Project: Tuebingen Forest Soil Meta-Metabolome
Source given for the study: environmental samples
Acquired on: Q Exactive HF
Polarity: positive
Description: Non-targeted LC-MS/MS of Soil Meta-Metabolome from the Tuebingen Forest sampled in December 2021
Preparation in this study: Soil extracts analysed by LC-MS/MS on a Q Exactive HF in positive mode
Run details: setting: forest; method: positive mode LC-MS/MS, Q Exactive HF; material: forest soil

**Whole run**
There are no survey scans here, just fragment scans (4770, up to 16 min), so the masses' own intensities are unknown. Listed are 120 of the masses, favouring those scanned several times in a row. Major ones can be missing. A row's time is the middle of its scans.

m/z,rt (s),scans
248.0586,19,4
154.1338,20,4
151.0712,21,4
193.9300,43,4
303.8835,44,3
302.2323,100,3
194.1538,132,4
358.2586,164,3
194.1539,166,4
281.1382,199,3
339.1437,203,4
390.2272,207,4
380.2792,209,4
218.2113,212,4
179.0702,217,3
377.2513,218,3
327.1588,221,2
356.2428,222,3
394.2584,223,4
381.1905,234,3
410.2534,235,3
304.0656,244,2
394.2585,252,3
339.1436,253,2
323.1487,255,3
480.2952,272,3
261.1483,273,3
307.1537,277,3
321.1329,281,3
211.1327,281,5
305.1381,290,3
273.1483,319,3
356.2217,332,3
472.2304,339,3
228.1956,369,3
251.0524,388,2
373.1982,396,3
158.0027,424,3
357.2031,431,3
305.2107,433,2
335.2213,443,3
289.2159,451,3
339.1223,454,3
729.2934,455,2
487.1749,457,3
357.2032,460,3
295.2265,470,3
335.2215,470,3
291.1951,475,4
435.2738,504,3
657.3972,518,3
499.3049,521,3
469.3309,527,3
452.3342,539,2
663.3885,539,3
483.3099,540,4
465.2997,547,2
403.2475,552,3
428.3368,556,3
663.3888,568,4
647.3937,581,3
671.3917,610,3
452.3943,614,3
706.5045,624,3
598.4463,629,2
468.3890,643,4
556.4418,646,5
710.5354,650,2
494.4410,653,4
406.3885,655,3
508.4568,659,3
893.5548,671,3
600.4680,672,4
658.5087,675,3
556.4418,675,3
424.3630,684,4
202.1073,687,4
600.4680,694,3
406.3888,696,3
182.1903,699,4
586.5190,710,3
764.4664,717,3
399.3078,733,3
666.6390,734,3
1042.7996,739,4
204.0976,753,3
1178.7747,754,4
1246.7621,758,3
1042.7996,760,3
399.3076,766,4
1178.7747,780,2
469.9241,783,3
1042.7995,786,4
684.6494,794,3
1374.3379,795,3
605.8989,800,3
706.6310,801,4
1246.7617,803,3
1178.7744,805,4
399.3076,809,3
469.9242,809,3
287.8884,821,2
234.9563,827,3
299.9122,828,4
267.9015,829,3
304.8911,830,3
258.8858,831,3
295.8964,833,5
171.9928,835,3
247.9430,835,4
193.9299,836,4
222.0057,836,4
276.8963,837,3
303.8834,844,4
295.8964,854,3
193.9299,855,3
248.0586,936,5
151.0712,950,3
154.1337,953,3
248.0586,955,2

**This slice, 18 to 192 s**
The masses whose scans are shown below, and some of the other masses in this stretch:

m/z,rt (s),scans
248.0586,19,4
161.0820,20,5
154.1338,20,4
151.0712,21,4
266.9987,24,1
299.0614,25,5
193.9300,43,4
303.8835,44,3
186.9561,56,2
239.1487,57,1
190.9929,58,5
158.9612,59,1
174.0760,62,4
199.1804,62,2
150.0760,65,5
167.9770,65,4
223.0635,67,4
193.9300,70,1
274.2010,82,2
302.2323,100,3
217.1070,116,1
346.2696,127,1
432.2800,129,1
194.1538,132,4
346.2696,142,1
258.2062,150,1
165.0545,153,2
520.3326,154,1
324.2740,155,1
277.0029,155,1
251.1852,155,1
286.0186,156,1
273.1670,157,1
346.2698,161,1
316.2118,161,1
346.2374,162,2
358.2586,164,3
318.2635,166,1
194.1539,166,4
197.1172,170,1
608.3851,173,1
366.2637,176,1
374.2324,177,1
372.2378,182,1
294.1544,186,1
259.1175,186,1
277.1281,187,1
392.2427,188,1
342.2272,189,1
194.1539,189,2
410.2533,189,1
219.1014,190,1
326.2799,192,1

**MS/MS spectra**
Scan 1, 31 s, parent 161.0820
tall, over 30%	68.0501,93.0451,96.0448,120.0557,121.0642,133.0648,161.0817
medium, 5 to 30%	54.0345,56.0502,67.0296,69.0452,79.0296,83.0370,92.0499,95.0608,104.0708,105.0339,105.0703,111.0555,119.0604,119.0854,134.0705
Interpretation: Composition C8H9N4+; not identified further. Estimated probability 1.00.
Peak formulas, by exact mass: 161.0817 = C8H9N4+ (precursor) | 121.0642 = C6H7N3+• | 120.0557 = C6H6N3+ | 119.0604 = C7H7N2+ | 95.0608 = C5H7N2+ | 93.0451 = C5H5N2+ | 92.0499 = C6H6N+ | 79.0296 = C4H3N2+ | 69.0452 = C3H5N2+ | 68.0501 = C4H6N+ | 67.0296 = C3H3N2+ | 56.0502 = C3H6N+ | 54.0345 = C3H4N+

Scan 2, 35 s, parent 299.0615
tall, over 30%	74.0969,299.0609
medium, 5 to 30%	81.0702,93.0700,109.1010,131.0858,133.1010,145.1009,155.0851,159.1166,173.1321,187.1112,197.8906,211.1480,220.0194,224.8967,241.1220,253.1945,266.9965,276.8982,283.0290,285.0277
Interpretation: Fragments with one fitting formula: 93.0700 C7H9+, 81.0702 C6H9+, 74.0969 C4H12N+. Candidate ion formulas, none certain: C13H16ClN2O2S+ 0.47.

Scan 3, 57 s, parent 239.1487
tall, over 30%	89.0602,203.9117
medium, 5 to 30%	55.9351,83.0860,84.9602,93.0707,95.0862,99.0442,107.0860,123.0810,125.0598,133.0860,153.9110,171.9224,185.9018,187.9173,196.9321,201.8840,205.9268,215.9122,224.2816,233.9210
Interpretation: Ion C10H23O6+, likely [M+H]+ of C10H22O6; structure open. Estimated probability 0.95.
Peak formulas, by exact mass: 125.0598 = C7H9O2+ | 123.0810 = C8H11O+ | 107.0860 = C8H11+ | 99.0442 = C5H7O2+ | 95.0862 = C7H11+ | 93.0707 = C7H9+ | 89.0602 = C4H9O2+ | 83.0860 = C6H11+
Possible structures for C10H22O6 [M+H]+ (probability): pentaethylene glycol, OCCOCCOCCOCCOCCO, p=0.31 | not listed, p=0.69

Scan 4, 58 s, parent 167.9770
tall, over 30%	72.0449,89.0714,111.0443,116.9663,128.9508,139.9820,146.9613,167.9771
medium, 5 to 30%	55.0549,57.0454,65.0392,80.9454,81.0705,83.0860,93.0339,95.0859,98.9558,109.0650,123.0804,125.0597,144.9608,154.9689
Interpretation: Losses from the precursor: CO to 139.9820.

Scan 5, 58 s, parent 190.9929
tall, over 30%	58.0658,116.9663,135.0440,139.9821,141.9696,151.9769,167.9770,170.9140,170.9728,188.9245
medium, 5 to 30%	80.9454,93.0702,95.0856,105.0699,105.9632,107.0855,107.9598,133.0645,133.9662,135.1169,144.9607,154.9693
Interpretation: Likely inorganic or metal-containing ion. This scan alone may not settle the call. Estimated probability 0.78.

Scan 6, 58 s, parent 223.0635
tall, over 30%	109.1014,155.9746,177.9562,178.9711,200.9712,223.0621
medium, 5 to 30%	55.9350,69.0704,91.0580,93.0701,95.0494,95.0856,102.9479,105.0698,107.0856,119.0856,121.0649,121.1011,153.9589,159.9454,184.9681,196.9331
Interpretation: Likely inorganic or metal-containing ion. This scan alone may not settle the call. Estimated probability 0.78.

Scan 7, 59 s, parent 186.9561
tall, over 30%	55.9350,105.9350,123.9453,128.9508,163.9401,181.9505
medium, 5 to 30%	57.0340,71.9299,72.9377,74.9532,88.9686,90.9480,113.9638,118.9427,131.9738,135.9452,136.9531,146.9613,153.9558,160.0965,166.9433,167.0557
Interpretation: Likely inorganic or metal-containing ion. Estimated probability 0.80.

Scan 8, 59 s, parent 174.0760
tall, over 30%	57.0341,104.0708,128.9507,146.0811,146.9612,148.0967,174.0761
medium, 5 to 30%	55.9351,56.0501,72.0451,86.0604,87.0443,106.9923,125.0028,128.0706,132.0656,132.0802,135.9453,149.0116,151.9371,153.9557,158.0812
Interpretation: Tentative composition C7H12NO4+.

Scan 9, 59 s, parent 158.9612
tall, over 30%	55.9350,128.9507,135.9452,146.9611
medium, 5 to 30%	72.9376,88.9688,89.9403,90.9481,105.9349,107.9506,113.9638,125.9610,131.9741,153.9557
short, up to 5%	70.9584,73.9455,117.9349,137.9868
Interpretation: Likely inorganic or metal-containing ion. Estimated probability 0.80.

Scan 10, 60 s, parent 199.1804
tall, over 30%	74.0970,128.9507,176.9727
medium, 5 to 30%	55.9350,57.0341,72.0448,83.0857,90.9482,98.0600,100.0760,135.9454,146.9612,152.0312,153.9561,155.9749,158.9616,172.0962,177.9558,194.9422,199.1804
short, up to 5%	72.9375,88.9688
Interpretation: Ion C11H23N2O+, likely [M+H]+ of C11H22N2O; structure open.

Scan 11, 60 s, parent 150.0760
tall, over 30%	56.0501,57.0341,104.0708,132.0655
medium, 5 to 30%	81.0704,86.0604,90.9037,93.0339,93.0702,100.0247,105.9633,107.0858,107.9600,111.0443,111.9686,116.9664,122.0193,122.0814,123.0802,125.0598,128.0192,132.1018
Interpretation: Ion C5H12NO4+, likely [M+H]+ of C5H11NO4; structure open.

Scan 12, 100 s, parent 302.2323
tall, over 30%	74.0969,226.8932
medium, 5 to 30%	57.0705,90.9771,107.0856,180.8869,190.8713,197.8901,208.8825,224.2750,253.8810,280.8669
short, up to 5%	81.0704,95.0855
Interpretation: Composition C16H32NO4+; not identified further. Estimated probability 0.95.
Peak formulas, by exact mass: 107.0856 = C8H11+ | 95.0855 = C7H11+ | 81.0704 = C6H9+ | 74.0969 = C4H12N+ | 57.0705 = C4H9+

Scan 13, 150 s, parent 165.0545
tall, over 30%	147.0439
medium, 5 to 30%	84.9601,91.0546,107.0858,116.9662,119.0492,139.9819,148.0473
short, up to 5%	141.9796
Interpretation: Composition C9H9O3+; not identified further. Estimated probability 1.00.
Peak formulas, by exact mass: 147.0439 = C9H7O2+ | 119.0492 = C8H7O+ | 91.0546 = C7H7+

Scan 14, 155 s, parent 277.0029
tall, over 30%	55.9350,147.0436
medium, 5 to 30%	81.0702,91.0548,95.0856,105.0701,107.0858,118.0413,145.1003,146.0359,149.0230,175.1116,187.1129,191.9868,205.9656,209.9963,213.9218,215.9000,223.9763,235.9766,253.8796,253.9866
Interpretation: No confident match or formula.

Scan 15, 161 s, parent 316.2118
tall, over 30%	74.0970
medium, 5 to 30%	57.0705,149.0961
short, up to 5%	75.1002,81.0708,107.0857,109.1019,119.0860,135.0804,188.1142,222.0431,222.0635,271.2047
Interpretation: Composition C16H30NO5+; not identified further. Estimated probability 0.99.
Peak formulas, by exact mass: 135.0804 = C9H11O+ | 119.0860 = C9H11+ | 109.1019 = C8H13+ | 107.0857 = C8H11+ | 81.0708 = C6H9+ | 74.0970 = C4H12N+ | 57.0705 = C4H9+

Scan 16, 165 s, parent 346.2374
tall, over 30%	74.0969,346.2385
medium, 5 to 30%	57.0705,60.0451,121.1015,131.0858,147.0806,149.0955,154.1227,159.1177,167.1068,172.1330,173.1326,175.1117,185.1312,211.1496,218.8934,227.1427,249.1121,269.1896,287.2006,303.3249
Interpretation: Composition C21H32NO3+; not identified further. Estimated probability 0.99.
Peak formulas, by exact mass: 346.2385 = C21H32NO3+ (precursor) | 287.2006 = C19H27O2+ | 269.1896 = C19H25O+ | 227.1427 = C16H19O+ | 175.1117 = C12H15O+ | 172.1330 = C9H18NO2+ | 167.1068 = C10H15O2+ | 154.1227 = C9H16NO+ | 147.0806 = C10H11O+ | 74.0969 = C4H12N+ | 60.0451 = C2H6NO+ | 57.0705 = C4H9+

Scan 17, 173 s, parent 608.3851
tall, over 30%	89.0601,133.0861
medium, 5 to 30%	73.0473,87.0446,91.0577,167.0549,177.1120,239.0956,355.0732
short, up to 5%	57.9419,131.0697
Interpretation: Best structure, with high confidence: HO-PEG13-OH, OCCOCCOCCOCCOCCOCCOCCOCCOCCOCCOCCOCCOCCO (C26H54O14, [M+NH4]+). Estimated probability 0.95. Likely class: Organooxygen compounds.
Peak formulas, by exact mass: 177.1120 = C8H17O4+ (piece *CCOCCOCCOCCO) | 167.0549 = C5H11O6+ | 131.0697 = C6H11O3+ | 89.0601 = C4H9O2+ (piece *CCOCCO) | 87.0446 = C4H7O2+
Possible structures for C26H54O14 [M+NH4]+ (probability): HO-PEG13-OH, OCCOCCOCCOCCOCCOCCOCCOCCOCCOCCOCCOCCOCCO, p=0.95 | not listed, p=0.05

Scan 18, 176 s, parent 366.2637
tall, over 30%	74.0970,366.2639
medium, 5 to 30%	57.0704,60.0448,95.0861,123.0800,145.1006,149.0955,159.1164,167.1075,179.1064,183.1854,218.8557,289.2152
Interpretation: Tentative composition C21H36NO4+. Estimated probability 0.84.
Peak formulas, by exact mass: 366.2639 = C21H36NO4+ (precursor) | 179.1064 = C11H15O2+ | 167.1075 = C10H15O2+ | 123.0800 = C8H11O+ | 95.0861 = C7H11+ | 74.0970 = C4H12N+ | 60.0448 = C2H6NO+ | 57.0704 = C4H9+

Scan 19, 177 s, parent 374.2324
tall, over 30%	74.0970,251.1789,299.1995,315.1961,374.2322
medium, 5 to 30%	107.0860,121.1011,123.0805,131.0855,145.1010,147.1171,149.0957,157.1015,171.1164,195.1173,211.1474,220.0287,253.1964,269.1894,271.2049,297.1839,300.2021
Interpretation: Composition C22H32NO4+; not identified further. Estimated probability 0.92.
Peak formulas, by exact mass: 374.2322 = C22H32NO4+ (precursor) | 315.1961 = C20H27O3+ | 271.2049 = C19H27O+ | 269.1894 = C19H25O+ | 251.1789 = C19H23+ | 211.1474 = C16H19+ | 195.1173 = C15H15+ | 157.1015 = C12H13+ | 123.0805 = C8H11O+ | 107.0860 = C8H11+ | 74.0970 = C4H12N+

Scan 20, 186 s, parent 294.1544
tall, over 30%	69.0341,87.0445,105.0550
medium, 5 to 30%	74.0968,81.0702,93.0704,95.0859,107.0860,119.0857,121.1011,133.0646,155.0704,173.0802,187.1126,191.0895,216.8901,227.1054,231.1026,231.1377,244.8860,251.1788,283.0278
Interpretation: Composition C12H24NO7+; not identified further. Estimated probability 1.00.
Peak formulas, by exact mass: 173.0802 = C8H13O4+ | 155.0704 = C8H11O3+ | 133.0646 = C9H9O+ | 119.0857 = C9H11+ | 107.0860 = C8H11+ | 105.0550 = C4H9O3+ | 95.0859 = C7H11+ | 93.0704 = C7H9+ | 87.0445 = C4H7O2+ | 81.0702 = C6H9+ | 69.0341 = C4H5O+

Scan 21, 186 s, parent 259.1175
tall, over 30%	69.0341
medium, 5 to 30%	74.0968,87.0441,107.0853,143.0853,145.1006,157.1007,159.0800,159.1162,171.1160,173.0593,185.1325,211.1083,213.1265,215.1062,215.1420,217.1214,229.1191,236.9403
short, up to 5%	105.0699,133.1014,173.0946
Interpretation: Tentative composition C12H19O6+. Estimated probability 0.70.
Peak formulas, by exact mass: 173.0593 = C11H9O2+ | 159.0800 = C11H11O+ | 143.0853 = C11H11+ | 107.0853 = C8H11+ | 105.0699 = C8H9+ | 87.0441 = C4H7O2+ | 69.0341 = C4H5O+

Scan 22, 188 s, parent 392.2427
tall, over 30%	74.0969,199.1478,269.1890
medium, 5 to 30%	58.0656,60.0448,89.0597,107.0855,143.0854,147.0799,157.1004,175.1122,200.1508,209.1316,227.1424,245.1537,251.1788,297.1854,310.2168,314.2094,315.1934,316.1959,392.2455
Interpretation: Composition C22H34NO5+; not identified further. Estimated probability 0.99.
Peak formulas, by exact mass: 392.2455 = C22H34NO5+ (precursor) | 310.2168 = C21H28NO+ | 297.1854 = C20H25O2+ | 251.1788 = C19H23+ | 245.1537 = C16H21O2+ | 227.1424 = C16H19O+ | 209.1316 = C16H17+ | 199.1478 = C15H19+ | 175.1122 = C12H15O+ | 157.1004 = C12H13+ | 147.0799 = C10H11O+ | 143.0854 = C11H11+ | 107.0855 = C8H11+ | 74.0969 = C4H12N+ | 60.0448 = C2H6NO+ | 58.0656 = C3H8N+

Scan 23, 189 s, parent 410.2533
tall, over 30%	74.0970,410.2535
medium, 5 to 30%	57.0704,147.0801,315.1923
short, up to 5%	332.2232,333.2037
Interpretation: Composition C22H36NO6+; not identified further. Estimated probability 0.99.
Peak formulas, by exact mass: 410.2535 = C22H36NO6+ (precursor) | 147.0801 = C10H11O+ | 74.0970 = C4H12N+ | 57.0704 = C4H9+

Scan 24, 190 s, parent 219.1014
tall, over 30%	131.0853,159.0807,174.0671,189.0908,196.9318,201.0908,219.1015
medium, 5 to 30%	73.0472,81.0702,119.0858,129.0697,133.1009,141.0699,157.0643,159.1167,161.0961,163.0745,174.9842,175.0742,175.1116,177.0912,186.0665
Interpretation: Composition C13H15O3+; not identified further. Estimated probability 1.00.
Peak formulas, by exact mass: 219.1015 = C13H15O3+ (precursor) | 201.0908 = C13H13O2+ | 189.0908 = C12H13O2+ | 177.0912 = C11H13O2+ | 175.1116 = C12H15O+ | 174.0671 = C11H10O2+• | 163.0745 = C10H11O2+ | 161.0961 = C11H13O+ | 159.0807 = C11H11O+ | 157.0643 = C11H9O+ | 141.0699 = C11H9+ | 129.0697 = C10H9+ | 119.0858 = C9H11+ | 81.0702 = C6H9+

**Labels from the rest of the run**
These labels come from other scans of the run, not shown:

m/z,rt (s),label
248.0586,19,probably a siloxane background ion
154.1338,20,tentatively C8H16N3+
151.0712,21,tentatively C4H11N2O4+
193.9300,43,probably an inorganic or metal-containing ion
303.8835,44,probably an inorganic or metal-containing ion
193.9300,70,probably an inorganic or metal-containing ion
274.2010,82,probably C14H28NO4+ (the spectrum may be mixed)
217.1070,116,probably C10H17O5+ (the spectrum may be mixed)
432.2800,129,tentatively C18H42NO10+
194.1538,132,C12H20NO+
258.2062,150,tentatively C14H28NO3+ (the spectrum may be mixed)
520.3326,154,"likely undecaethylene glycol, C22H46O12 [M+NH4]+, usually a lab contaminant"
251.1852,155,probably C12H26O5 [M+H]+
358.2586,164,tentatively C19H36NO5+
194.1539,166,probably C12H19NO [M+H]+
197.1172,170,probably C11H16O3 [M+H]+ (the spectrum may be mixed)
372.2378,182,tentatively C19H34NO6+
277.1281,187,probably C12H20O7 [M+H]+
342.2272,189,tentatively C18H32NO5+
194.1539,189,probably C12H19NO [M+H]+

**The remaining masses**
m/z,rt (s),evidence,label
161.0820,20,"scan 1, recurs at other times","C8H9N4+ (perhaps background, or a peak's tail)"
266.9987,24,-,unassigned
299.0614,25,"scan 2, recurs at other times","unassigned (perhaps background, or a peak's tail)"
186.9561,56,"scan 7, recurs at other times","probably an inorganic or metal-containing ion (perhaps background, or a peak's tail)"
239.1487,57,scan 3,probably C10H22O6 [M+H]+
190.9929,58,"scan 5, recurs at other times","probably an inorganic or metal-containing ion (perhaps background, or a peak's tail)"
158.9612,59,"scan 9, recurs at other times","probably an inorganic or metal-containing ion (perhaps background, or a peak's tail)"
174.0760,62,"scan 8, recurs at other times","tentatively C7H12NO4+ (perhaps background, or a peak's tail)"
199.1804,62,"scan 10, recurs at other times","probably C11H22N2O [M+H]+ (perhaps background, or a peak's tail)"
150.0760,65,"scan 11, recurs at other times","probably C5H11NO4 [M+H]+ (perhaps background, or a peak's tail)"
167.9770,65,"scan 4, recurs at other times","unassigned (perhaps background, or a peak's tail)"
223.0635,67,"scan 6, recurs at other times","probably an inorganic or metal-containing ion (perhaps background, or a peak's tail)"
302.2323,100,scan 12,C16H32NO4+
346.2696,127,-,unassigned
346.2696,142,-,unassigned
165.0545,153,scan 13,C9H9O3+
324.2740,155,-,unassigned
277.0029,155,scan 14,unassigned
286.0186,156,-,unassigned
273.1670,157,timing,probably [M+Na]+ of the molecule that gives 251.1852 (C12H26O5)
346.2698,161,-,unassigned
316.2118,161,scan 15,C16H30NO5+
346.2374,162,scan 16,C21H32NO3+
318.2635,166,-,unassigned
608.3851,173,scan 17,"HO-PEG13-OH, C26H54O14 [M+NH4]+, usually a lab contaminant"
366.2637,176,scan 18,tentatively C21H36NO4+
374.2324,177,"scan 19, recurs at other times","C22H32NO4+ (perhaps background, or a peak's tail)"
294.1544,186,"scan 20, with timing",probably [M+NH4]+ of the molecule that gives 277.1281 (C12H20O7)
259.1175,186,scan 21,tentatively C12H19O6+
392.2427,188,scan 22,C22H34NO5+
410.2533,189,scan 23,C22H36NO6+
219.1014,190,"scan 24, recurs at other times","C13H15O3+ (perhaps background, or a peak's tail)"
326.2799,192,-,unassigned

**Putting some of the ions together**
- At 155 s, 2 masses probably come from one molecule, C12H26O5: 251.1852 [M+H]+ and 273.1670 [M+Na]+.
- At 187 s, 2 masses probably come from one molecule, C12H20O7: 277.1281 [M+H]+ and 294.1544 [M+NH4]+.